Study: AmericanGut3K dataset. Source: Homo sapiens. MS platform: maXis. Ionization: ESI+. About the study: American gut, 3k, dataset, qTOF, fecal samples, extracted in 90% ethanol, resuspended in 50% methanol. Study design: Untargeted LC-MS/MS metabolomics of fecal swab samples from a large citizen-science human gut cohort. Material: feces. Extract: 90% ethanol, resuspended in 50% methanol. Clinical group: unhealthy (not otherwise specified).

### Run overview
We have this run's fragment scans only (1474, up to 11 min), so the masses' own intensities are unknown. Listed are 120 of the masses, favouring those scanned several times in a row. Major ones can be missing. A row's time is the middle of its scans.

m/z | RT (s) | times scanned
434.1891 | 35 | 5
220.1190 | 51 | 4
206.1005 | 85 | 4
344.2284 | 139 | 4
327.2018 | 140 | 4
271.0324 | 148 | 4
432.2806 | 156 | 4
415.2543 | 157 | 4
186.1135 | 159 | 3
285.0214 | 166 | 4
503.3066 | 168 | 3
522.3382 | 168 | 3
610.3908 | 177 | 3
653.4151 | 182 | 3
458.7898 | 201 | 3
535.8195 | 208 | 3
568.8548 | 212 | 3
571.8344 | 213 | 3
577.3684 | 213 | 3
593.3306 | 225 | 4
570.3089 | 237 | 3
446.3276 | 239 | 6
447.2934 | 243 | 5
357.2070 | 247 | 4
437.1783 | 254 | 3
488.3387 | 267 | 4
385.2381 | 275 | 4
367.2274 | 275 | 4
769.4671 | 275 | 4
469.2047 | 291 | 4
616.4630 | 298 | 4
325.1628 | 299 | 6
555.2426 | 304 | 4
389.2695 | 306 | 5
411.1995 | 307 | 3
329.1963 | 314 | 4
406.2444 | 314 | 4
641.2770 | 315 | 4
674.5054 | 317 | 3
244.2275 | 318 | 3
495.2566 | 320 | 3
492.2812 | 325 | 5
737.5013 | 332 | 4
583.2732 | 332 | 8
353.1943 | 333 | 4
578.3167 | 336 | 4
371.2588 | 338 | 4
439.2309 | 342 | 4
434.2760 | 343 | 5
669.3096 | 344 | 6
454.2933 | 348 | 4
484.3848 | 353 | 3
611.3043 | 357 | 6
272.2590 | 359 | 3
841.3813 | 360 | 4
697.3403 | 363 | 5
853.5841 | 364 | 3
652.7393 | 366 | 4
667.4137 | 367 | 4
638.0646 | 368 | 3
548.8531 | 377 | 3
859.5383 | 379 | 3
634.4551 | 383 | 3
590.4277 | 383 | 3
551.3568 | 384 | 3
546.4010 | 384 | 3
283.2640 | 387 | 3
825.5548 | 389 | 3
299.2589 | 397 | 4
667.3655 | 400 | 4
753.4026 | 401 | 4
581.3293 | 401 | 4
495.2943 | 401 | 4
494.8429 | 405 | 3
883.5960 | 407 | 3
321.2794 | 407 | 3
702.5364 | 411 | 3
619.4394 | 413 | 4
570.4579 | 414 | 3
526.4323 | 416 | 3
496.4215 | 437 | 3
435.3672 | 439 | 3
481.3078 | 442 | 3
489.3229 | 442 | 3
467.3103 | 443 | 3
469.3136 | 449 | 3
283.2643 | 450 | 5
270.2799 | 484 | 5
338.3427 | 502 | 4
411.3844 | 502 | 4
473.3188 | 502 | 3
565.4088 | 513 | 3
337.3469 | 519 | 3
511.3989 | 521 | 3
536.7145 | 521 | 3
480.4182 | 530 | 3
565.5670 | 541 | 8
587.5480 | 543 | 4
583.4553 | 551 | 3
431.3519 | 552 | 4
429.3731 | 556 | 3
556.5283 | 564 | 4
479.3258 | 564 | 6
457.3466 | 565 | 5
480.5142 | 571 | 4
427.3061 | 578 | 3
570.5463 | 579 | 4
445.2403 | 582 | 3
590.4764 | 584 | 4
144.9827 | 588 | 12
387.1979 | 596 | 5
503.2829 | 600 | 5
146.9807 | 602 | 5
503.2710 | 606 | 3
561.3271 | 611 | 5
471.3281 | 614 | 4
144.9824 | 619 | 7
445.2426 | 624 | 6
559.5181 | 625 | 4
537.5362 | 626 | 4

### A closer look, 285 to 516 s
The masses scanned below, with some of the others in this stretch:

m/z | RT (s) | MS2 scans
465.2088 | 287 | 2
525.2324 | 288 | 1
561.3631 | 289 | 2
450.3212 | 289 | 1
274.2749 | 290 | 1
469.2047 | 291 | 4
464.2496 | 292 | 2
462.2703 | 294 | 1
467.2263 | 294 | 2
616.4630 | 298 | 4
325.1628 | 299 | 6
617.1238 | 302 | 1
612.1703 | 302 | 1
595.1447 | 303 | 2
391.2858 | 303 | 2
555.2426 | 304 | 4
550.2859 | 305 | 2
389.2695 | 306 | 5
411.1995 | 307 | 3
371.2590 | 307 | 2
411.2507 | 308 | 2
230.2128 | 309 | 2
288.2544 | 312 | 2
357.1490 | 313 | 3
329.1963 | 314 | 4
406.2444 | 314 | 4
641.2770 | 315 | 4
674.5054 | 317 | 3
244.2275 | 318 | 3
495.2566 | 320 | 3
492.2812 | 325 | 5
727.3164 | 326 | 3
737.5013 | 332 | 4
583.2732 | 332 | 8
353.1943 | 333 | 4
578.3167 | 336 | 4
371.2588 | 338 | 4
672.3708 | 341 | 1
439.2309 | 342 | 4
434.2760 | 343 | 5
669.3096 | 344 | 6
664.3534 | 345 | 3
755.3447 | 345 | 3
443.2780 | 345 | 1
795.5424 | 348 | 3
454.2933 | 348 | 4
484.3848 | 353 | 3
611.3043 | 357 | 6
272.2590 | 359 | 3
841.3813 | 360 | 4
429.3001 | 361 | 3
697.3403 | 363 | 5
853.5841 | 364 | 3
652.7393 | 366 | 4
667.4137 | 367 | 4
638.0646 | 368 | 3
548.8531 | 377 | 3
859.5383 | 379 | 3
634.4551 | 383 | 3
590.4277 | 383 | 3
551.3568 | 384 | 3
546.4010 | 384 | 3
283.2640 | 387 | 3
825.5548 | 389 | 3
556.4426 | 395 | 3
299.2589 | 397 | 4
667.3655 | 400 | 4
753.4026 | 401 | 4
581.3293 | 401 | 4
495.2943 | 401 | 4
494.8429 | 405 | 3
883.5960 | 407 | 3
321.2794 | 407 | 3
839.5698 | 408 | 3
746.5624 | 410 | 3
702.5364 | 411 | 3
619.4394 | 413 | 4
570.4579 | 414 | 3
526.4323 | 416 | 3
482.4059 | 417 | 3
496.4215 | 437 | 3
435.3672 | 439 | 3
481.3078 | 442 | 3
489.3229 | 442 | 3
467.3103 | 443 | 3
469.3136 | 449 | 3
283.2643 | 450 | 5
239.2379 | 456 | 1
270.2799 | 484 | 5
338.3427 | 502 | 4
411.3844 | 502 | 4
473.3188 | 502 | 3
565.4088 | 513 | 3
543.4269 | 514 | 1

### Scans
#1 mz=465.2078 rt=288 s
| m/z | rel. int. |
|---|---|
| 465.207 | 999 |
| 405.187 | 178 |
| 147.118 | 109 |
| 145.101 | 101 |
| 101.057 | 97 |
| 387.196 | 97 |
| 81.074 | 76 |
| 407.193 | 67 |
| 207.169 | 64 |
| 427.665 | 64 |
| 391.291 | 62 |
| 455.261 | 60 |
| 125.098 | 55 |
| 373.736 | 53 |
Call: Ion formula probably C22H34NaO9+. This scan alone may not settle the call.

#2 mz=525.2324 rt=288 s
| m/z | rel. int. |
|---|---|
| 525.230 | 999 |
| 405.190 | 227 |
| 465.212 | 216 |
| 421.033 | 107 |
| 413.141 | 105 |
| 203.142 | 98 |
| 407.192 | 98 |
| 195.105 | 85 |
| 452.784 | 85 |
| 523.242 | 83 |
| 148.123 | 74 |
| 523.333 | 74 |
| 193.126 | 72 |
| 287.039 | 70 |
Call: Ion formula probably C24H38NaO11+. This scan alone may not settle the call.

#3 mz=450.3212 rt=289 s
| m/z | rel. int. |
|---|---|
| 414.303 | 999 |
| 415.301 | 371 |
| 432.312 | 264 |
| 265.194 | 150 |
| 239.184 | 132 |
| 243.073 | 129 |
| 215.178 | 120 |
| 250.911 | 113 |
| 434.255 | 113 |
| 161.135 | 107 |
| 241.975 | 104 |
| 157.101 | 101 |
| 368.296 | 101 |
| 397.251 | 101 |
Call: Ion formula C26H44NO5+; adduct and structure open.

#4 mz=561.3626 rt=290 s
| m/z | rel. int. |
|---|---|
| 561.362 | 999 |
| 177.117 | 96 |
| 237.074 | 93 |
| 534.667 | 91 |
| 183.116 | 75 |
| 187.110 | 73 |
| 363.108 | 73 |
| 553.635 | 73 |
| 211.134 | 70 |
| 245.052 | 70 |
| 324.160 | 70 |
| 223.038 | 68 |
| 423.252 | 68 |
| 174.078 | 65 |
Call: Ion formula probably C27H54NaO10+. This ion alone may not settle the call.

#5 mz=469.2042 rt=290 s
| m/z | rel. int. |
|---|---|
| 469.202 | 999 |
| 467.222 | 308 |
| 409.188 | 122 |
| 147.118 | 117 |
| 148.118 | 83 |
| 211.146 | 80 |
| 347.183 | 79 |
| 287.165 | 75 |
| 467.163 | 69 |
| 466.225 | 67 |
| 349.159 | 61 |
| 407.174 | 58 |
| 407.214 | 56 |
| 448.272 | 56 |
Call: Ion formula probably C21H34NaO10+.

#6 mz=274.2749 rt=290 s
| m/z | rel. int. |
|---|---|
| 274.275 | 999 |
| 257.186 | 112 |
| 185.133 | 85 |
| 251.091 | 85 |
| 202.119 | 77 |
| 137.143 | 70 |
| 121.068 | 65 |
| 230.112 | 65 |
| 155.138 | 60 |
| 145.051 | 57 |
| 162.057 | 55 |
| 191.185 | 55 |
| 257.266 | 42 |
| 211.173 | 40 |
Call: Ion formula probably C16H36NO2+. This scan alone may not settle the call.

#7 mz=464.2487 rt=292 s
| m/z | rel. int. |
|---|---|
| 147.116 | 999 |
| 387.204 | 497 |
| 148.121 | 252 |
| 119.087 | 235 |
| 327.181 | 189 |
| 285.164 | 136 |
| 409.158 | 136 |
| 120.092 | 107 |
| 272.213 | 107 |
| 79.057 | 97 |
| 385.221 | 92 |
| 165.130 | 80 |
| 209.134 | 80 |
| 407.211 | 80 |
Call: Ion formula probably C21H38NO10+.
Annotated peaks: 385.221: C20H33O7+ loss of CH5NO3 | 327.181: C17H27O6+ loss of C4H11NO4 | 272.213: C19H28O+• | 147.116: C11H15+

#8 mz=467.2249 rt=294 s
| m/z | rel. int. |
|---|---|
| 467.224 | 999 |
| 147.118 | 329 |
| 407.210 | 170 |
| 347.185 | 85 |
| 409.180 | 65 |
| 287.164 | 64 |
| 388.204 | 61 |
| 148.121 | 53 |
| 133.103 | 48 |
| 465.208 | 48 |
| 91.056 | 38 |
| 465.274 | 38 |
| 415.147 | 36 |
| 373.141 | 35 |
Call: Ion formula probably C22H36NaO9+. This scan alone may not settle the call.

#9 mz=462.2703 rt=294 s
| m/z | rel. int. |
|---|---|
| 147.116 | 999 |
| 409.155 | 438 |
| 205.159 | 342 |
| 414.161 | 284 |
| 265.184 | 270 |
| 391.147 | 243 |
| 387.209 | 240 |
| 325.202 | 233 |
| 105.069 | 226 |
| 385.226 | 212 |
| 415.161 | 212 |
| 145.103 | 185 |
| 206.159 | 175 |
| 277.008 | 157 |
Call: Ion formula C22H40NO9+; adduct and structure open. This scan alone may not settle the call. Much of the strong signal is not assigned to this ion.

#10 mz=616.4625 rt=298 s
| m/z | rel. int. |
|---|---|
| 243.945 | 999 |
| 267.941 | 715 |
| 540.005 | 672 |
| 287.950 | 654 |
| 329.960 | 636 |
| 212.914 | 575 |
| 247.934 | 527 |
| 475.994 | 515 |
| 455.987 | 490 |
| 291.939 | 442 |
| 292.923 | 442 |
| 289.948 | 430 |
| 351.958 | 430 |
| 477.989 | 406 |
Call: Ion formula probably C30H66NO11+. This scan alone may not settle the call. Much of the strong signal is not assigned to this ion.

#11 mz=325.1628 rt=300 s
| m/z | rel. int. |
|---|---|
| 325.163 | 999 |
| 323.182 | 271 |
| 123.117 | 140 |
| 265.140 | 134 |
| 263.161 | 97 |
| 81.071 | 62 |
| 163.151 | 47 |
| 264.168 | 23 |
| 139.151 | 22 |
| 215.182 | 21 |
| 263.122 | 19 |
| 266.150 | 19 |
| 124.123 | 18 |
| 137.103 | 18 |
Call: Ion formula probably C15H26NaO6+. This scan alone may not settle the call.

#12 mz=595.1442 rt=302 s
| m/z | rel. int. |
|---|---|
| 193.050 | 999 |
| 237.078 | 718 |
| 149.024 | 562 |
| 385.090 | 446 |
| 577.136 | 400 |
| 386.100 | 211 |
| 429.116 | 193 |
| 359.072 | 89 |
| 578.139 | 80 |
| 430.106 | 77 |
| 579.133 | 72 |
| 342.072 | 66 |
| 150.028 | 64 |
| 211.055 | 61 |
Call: [M+H]+ of C30H26O13; best candidate, uncertain: O=C(O)c1ccc(C(=O)OCCOC(=O)c2ccc(C(=O)OCCOC(=O)c3ccc(C(=O)OCCO)cc3)cc2)cc1.
Candidates for C30H26O13 [M+H]+, with the chance of each: O=C(O)c1ccc(C(=O)OCCOC(=O)c2ccc(C(=O)OCCOC(=O)c3ccc(C(=O)OCCO)cc3)cc2)cc1: 59% | something else: 41%
Annotated peaks: 577.136: C30H25O12+ loss of H2O | 429.116: C22H21O9+ loss of C8H6O4 | 386.100: C20H18O8+• | 385.090: C20H17O8+ | 193.050: C10H9O4+ | 149.024: C8H5O3+

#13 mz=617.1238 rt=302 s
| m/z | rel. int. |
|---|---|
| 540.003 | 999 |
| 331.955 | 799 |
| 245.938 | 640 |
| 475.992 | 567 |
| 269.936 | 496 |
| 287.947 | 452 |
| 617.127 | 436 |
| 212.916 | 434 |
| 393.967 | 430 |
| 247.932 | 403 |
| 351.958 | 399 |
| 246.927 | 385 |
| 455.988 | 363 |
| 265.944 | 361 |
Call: Appears at about the same time as scan 12, and together they fit one molecule, C30H26O13, as [M+H]+ there and [M+Na]+ here. So this ion is probably C30H26NaO13+.

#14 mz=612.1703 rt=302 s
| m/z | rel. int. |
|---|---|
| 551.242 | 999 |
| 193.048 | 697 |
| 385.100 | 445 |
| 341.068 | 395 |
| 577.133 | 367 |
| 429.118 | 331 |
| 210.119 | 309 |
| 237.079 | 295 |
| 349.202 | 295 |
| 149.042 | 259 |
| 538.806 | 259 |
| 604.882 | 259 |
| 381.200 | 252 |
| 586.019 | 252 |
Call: Elutes with scan 12, and together they fit one molecule, C30H26O13, as [M+H]+ there and [M+NH4]+ here. So this ion is probably C30H30NO13+.

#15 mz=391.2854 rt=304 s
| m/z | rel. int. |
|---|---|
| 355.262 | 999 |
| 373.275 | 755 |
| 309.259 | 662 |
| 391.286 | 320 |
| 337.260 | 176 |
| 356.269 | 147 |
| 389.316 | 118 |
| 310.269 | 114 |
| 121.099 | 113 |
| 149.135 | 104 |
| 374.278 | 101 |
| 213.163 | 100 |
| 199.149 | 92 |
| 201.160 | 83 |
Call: [M+H]+ of C24H38O4; probably 12-Ketolithocholic acid, CC(CCC(=O)O)C1CCC2C3CCC4CC(O)CCC4(C)C3CC(=O)C12C or a near isomer. Class: Steroids and steroid derivatives. This scan alone may not settle the call.
Candidates for C24H38O4 [M+H]+, with the chance of each: 12-Ketolithocholic acid, CC(CCC(=O)O)C1CCC2C3CCC4CC(O)CCC4(C)C3CC(=O)C12C: 34% | 3beta-Hydroxy-11-oxo-5beta-cholan-24-oic Acid, CC(CCC(=O)O)C1CCC2C3CCC4CC(O)CCC4(C)C3C(=O)CC12C: 11% | 7beta-Hydroxy-12-oxo-5beta-cholan-24-oic Acid, CC(CCC(=O)O)C1CCC2C3C(O)CC4CCCCC4(C)C3CC(=O)C12C: 6% | CC(CCC(=O)O)C1CCC2C3CC(=O)C4CC(O)CCC4(C)C3CCC12C: 4% | 3a,7k-chenodeoxy-cholic-acid, CC(CCC(=O)O)C1CCC2C3C(=O)CC4CC(O)CCC4(C)C3CCC12C: 3% | something else: 42%
Annotated peaks: 391.286: C24H39O4+ (precursor) | 373.275: C24H37O3+ loss of H2O | 356.269: C24H36O2+• | 355.262: C24H35O2+ loss of 2 H2O | 213.163: C16H21+ loss of C8H18O4 | 199.149: C15H19+ loss of C9H20O4

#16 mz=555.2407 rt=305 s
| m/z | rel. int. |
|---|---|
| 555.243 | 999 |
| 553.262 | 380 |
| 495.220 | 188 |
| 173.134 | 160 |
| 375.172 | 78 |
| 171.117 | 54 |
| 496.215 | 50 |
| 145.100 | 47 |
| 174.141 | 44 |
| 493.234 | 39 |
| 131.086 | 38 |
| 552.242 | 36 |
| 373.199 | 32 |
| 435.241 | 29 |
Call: Ion formula probably C25H40NaO12+. This ion alone may not settle the call.

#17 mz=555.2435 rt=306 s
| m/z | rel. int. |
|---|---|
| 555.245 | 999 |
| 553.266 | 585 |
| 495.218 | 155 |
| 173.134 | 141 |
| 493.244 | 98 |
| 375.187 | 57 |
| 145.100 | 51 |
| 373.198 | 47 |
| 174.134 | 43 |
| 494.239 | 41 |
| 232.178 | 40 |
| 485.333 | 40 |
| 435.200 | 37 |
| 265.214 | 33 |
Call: Fragments with one fitting formula: 174.134 C6H16N5O+, 145.100 C11H13+. Formula: undetermined. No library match.

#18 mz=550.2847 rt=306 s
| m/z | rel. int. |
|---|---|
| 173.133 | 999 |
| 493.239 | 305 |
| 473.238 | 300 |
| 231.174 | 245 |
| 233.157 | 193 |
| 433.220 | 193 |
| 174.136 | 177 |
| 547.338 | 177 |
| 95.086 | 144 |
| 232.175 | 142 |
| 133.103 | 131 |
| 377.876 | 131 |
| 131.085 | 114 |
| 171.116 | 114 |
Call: Ion formula probably C25H44NO12+. This scan alone may not settle the call.

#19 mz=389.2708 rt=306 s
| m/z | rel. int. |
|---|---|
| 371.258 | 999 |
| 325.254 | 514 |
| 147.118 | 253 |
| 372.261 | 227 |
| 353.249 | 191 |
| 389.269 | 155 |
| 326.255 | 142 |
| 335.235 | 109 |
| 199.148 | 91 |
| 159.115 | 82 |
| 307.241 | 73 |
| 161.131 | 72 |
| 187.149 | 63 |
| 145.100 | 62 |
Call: Ion formula C24H37O4+; adduct and structure open. This scan alone may not settle the call.

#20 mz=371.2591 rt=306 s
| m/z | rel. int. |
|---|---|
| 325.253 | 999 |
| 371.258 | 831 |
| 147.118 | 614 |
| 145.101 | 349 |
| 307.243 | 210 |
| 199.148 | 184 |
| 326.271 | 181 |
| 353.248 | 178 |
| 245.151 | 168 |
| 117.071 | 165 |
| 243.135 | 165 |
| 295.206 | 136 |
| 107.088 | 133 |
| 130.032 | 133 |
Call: Ion formula C24H35O3+; adduct and structure open. This scan alone may not settle the call.
Annotated peaks: 371.258: C24H35O3+ (precursor) | 353.248: C24H33O2+ loss of H2O | 325.253: C23H33O+ loss of CH2O2 | 307.243: C23H31+ loss of CH2O2 + H2O | 295.206: C21H27O+ loss of C3H8O2 | 199.148: C15H19+ loss of C9H16O3 | 145.101: C11H13+

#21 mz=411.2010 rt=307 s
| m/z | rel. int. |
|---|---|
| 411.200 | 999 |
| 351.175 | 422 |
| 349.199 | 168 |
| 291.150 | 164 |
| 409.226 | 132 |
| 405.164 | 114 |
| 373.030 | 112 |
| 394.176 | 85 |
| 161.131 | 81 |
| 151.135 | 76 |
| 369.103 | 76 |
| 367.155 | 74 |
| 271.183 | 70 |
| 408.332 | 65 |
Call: Ion formula probably C19H32NaO8+. This scan alone may not settle the call.

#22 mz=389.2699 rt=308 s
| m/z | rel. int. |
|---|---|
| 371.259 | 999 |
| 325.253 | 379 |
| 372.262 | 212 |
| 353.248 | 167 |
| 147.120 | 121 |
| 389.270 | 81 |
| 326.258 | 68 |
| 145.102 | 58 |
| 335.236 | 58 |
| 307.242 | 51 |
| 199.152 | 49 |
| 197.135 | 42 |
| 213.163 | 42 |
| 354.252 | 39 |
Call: [M+H]+ of C24H36O4; a weak lead is 3,12-Diketocholanic acid, CC(CCC(=O)O)C1CCC2C3CCC4CC(=O)CCC4(C)C3CC(=O)C12C or something close to it. Class: Steroids and steroid derivatives.
Candidates for C24H36O4 [M+H]+, with the chance of each: 3,12-Diketocholanic acid, CC(CCC(=O)O)C1CCC2C3CCC4CC(=O)CCC4(C)C3CC(=O)C12C: 32% | 7,12-Dioxo-5beta-cholan-24-oic acid, CC(CCC(=O)O)C1CCC2C3C(=O)CC4CCCCC4(C)C3CC(=O)C12C: 5% | something else: 63%
Annotated peaks: 389.270: C24H37O4+ (precursor) | 371.259: C24H35O3+ loss of H2O | 353.248: C24H33O2+ loss of 2 H2O | 335.236: C24H31O+ loss of 3 H2O | 325.253: C23H33O+ loss of CH2O2 + H2O | 307.242: C23H31+ | 213.163: C16H21+ loss of C8H16O4

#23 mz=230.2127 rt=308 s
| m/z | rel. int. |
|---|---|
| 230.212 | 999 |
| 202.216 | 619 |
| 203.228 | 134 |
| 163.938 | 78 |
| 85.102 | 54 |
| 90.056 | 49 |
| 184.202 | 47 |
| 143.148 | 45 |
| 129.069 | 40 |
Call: C13H28NO2+; most likely C13H27NO2 as [M+H]+. No structure assigned. This scan alone may not settle the call.
Annotated peaks: 230.212: C13H28NO2+ (precursor) | 202.216: C12H28NO+ loss of CO

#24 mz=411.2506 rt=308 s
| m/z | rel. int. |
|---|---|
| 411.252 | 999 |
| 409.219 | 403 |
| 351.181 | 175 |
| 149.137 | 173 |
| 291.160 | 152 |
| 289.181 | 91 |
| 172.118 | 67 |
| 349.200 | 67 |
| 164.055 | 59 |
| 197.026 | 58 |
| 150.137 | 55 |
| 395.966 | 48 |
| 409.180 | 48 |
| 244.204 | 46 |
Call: Comes out with scan 22, and the two masses fit one molecule, C24H36O4, as [M+H]+ there and [M+Na]+ here. That would make the ion C24H36NaO4+.

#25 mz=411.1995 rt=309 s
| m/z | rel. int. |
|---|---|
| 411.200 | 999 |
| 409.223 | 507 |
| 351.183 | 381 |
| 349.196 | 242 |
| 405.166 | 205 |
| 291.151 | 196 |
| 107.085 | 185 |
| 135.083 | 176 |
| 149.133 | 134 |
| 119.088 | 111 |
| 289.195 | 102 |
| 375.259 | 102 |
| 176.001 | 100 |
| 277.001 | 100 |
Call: Ion formula probably C19H32NaO8+.

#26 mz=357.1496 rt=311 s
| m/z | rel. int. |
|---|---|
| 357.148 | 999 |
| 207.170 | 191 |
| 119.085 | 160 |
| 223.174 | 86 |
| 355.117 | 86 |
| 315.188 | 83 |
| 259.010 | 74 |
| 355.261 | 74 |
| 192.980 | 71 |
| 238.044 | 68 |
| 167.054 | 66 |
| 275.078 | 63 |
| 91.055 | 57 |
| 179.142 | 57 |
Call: Fragments with one fitting formula: 119.085 C9H11+, 91.055 C7H7+. Commonly read as 91.055 (benzyl or tropylium), though other structures fit. Formula: undetermined. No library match.

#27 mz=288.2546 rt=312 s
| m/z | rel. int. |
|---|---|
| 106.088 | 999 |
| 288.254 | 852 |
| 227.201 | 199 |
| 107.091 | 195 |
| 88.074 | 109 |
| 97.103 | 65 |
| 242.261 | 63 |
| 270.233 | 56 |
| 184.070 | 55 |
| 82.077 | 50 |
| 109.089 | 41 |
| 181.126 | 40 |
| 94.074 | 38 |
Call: Ion formula C16H34NO3+; adduct and structure open. This scan alone may not settle the call.

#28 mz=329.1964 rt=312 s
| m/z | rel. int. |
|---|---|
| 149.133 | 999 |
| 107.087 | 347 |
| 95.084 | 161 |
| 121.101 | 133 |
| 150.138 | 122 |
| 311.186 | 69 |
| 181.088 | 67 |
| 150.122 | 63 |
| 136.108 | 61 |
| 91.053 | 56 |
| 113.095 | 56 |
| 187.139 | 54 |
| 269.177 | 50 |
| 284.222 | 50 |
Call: C17H29O6+; most likely C17H28O6 as [M+H]+. No structure assigned. This scan alone may not settle the call.
Annotated peaks: 311.186: C17H27O5+ loss of H2O | 149.133: C11H17+ loss of C6H12O6 | 121.101: C9H13+

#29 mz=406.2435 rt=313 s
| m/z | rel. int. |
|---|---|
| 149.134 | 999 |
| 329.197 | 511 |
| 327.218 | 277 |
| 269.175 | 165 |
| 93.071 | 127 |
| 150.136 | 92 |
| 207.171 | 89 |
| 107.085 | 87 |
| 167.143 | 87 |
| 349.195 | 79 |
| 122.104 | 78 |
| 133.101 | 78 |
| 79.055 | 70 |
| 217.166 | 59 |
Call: Ion formula probably C19H36NO8+. This scan alone may not settle the call. Much of the strong signal is not assigned to this ion.

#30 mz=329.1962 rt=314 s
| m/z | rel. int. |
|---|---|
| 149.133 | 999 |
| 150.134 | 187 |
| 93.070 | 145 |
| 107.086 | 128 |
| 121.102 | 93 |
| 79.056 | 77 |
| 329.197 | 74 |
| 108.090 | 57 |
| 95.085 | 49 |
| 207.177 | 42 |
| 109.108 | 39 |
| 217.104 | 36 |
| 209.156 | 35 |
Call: Ion formula C17H29O6+; adduct and structure open. This scan alone may not settle the call.

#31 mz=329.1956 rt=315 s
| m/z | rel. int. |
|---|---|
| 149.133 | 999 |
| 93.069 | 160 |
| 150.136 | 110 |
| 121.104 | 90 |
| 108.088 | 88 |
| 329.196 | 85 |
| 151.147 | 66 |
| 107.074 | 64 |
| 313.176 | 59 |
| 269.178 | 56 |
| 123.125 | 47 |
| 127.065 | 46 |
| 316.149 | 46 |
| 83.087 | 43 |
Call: C17H29O6+; most likely C17H28O6 as [M+H]+. No structure assigned. Class: Carboxylic acids and derivatives. This scan alone may not settle the call.
Annotated peaks: 329.196: C17H29O6+ (precursor) | 149.133: C11H17+ loss of C6H12O6 | 93.069: C7H9+

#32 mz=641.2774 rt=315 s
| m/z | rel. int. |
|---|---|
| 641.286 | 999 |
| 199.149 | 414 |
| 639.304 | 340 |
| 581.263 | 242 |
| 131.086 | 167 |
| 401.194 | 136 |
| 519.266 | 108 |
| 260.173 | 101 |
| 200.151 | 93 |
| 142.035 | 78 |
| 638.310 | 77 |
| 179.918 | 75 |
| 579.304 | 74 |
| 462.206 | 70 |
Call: Fragments with one fitting formula: 131.086 C10H11+. Formula: undetermined. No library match.

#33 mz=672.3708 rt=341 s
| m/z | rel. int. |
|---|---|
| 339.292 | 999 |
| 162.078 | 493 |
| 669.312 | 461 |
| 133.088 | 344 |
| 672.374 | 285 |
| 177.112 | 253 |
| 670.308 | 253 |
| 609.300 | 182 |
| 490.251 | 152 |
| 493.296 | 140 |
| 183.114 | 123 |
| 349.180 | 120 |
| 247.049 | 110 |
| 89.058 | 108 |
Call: Formula: undetermined. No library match.

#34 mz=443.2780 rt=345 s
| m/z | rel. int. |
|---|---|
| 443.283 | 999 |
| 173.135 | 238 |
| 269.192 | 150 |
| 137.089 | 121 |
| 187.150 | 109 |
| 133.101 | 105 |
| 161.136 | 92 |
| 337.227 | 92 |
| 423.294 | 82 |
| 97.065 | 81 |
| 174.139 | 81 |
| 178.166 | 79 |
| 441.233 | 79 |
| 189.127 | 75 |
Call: Fragments with one fitting formula: 97.065 C6H9O+. Formula: undetermined. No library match.

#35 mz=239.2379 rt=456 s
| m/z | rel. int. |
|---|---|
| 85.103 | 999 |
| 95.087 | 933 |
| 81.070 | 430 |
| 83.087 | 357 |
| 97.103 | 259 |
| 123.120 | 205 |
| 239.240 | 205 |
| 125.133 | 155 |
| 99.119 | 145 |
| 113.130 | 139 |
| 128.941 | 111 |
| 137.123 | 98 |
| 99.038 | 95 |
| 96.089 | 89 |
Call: Ion formula probably C16H31O+.

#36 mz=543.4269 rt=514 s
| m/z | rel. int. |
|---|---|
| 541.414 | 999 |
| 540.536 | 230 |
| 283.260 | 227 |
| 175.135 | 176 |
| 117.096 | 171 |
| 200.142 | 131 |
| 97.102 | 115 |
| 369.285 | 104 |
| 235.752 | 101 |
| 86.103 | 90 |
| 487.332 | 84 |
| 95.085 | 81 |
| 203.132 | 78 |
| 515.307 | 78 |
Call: Fragments with one fitting formula: 97.102 C7H13+, 95.085 C7H11+. Formula: undetermined. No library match.

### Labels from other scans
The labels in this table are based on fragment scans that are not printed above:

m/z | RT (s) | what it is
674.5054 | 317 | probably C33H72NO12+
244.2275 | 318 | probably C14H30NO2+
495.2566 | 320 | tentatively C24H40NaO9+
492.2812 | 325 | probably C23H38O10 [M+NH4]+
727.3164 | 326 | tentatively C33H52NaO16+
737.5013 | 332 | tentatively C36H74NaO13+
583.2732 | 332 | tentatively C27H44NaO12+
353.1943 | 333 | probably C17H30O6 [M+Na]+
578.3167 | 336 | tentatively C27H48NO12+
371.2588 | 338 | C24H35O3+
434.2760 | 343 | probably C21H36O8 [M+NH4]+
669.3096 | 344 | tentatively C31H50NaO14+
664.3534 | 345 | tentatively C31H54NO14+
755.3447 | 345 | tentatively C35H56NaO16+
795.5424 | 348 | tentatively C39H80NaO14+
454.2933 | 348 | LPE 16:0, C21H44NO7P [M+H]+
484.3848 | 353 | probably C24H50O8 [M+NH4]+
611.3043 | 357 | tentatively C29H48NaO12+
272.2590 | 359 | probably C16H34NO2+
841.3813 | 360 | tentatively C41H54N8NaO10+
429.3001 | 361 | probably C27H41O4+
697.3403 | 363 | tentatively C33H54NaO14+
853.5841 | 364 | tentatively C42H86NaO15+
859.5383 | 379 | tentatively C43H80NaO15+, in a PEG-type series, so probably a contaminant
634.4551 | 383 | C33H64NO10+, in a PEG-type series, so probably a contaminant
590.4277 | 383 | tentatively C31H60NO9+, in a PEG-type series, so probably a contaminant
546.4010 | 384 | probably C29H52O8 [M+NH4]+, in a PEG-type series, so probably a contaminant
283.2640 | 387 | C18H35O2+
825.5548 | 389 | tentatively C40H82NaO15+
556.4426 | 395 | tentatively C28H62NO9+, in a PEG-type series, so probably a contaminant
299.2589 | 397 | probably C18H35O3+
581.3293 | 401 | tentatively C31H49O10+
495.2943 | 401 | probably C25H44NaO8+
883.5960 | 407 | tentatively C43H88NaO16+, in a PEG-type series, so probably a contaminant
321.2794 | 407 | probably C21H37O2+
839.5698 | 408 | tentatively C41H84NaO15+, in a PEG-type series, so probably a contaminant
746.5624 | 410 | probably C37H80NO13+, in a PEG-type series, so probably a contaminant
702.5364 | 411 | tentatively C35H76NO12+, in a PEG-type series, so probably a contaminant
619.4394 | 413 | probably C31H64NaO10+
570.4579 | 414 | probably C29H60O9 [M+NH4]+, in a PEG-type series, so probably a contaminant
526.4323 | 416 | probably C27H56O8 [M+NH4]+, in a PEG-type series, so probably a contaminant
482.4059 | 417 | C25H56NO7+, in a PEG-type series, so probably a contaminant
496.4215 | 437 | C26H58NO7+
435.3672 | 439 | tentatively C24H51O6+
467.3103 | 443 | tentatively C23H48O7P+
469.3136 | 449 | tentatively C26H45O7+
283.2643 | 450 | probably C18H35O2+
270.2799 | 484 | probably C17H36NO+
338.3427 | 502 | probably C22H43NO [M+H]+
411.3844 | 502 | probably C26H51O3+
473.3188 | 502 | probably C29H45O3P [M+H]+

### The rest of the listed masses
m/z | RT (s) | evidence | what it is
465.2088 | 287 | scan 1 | tentatively C22H34NaO9+
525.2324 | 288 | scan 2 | tentatively C24H38NaO11+
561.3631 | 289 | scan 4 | tentatively C27H54NaO10+
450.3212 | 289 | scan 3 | probably C26H44NO5+
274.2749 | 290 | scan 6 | tentatively C16H36NO2+
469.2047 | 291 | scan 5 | tentatively C21H34NaO10+
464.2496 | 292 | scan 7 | tentatively C21H38NO10+
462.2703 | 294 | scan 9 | probably C22H40NO9+ (the spectrum may be mixed)
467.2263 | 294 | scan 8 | tentatively C22H36NaO9+
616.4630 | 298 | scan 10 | tentatively C30H66NO11+ (the spectrum may be mixed)
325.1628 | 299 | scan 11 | tentatively C15H26NaO6+
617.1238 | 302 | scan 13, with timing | probably [M+Na]+ of the molecule that gives 595.1447 (C30H26O13), usually a lab contaminant
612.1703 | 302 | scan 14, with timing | probably [M+NH4]+ of the molecule that gives 595.1447 (C30H26O13), usually a lab contaminant
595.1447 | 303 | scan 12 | tentatively O=C(O)c1ccc(C(=O)OCCOC(=O)c2ccc(C(=O)OCCOC(=O)c3ccc(C(=O)OCCO)cc3)cc2)cc1, C30H26O13 [M+H]+, usually a lab contaminant
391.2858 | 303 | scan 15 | likely 12-Ketolithocholic acid or an isomer, C24H38O4 [M+H]+
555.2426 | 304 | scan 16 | tentatively C25H40NaO12+
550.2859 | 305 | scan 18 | tentatively C25H44NO12+
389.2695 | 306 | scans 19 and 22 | tentatively 3,12-Diketocholanic acid or an isomer, C24H36O4 [M+H]+
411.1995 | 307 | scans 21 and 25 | tentatively C19H32NaO8+
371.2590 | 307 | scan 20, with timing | probably [M+H-H2O]+ of the molecule that gives 389.2695 (tentatively 3,12-Diketocholanic acid or an isomer)
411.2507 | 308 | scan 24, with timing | probably [M+Na]+ of the molecule that gives 389.2695 (tentatively 3,12-Diketocholanic acid or an isomer)
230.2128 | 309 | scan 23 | probably C13H27NO2 [M+H]+
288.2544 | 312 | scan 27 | probably C16H34NO3+
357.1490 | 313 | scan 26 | no label
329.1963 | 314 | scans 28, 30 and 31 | probably C17H28O6 [M+H]+
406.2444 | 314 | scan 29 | tentatively C19H36NO8+ (the spectrum may be mixed)
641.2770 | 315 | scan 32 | no label
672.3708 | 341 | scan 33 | no label
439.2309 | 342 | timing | probably [M+Na]+ of the molecule that gives 434.2760 (C21H36O8)
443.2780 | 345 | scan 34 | no label
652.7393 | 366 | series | probably an ethoxylated polymer, in a series 44.026 Da apart in neutral mass
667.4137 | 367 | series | probably an ethoxylated polymer, in a series 44.026 Da apart in neutral mass
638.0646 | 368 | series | probably an ethoxylated polymer, in a series 44.026 Da apart in neutral mass
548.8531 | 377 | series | probably an ethoxylated polymer, in a series 44.026 Da apart in neutral mass
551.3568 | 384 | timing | probably [M+Na]+ of the molecule that gives 546.4010 (C29H52O8), in a PEG-type series, so probably a contaminant
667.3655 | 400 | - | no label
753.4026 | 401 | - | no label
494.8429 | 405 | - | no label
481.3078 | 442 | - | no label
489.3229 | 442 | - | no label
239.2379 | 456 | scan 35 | tentatively C16H31O+
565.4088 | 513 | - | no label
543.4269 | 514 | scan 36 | no label

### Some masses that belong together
- At 303 s, 3 masses probably come from one molecule, tentatively O=C(O)c1ccc(C(=O)OCCOC(=O)c2ccc(C(=O)OCCOC(=O)c3ccc(C(=O)OCCO)cc3)cc2)cc1 (C30H26O13), usually a lab contaminant: 595.1447 [M+H]+, 617.1238 [M+Na]+ and 612.1703 [M+NH4]+.
- At 306 s, 3 masses probably come from one molecule, tentatively 3,12-Diketocholanic acid or an isomer (C24H36O4): 389.2695 [M+H]+, 411.2507 [M+Na]+ and 371.2590 [M+H-H2O]+.
- At 343 s, 2 masses probably come from one molecule, C21H36O8: 434.2760 [M+NH4]+ and 439.2309 [M+Na]+.
- At 384 s, 2 masses probably come from one molecule, C29H52O8, in a PEG-type series, so probably a contaminant: 546.4010 [M+NH4]+ and 551.3568 [M+Na]+.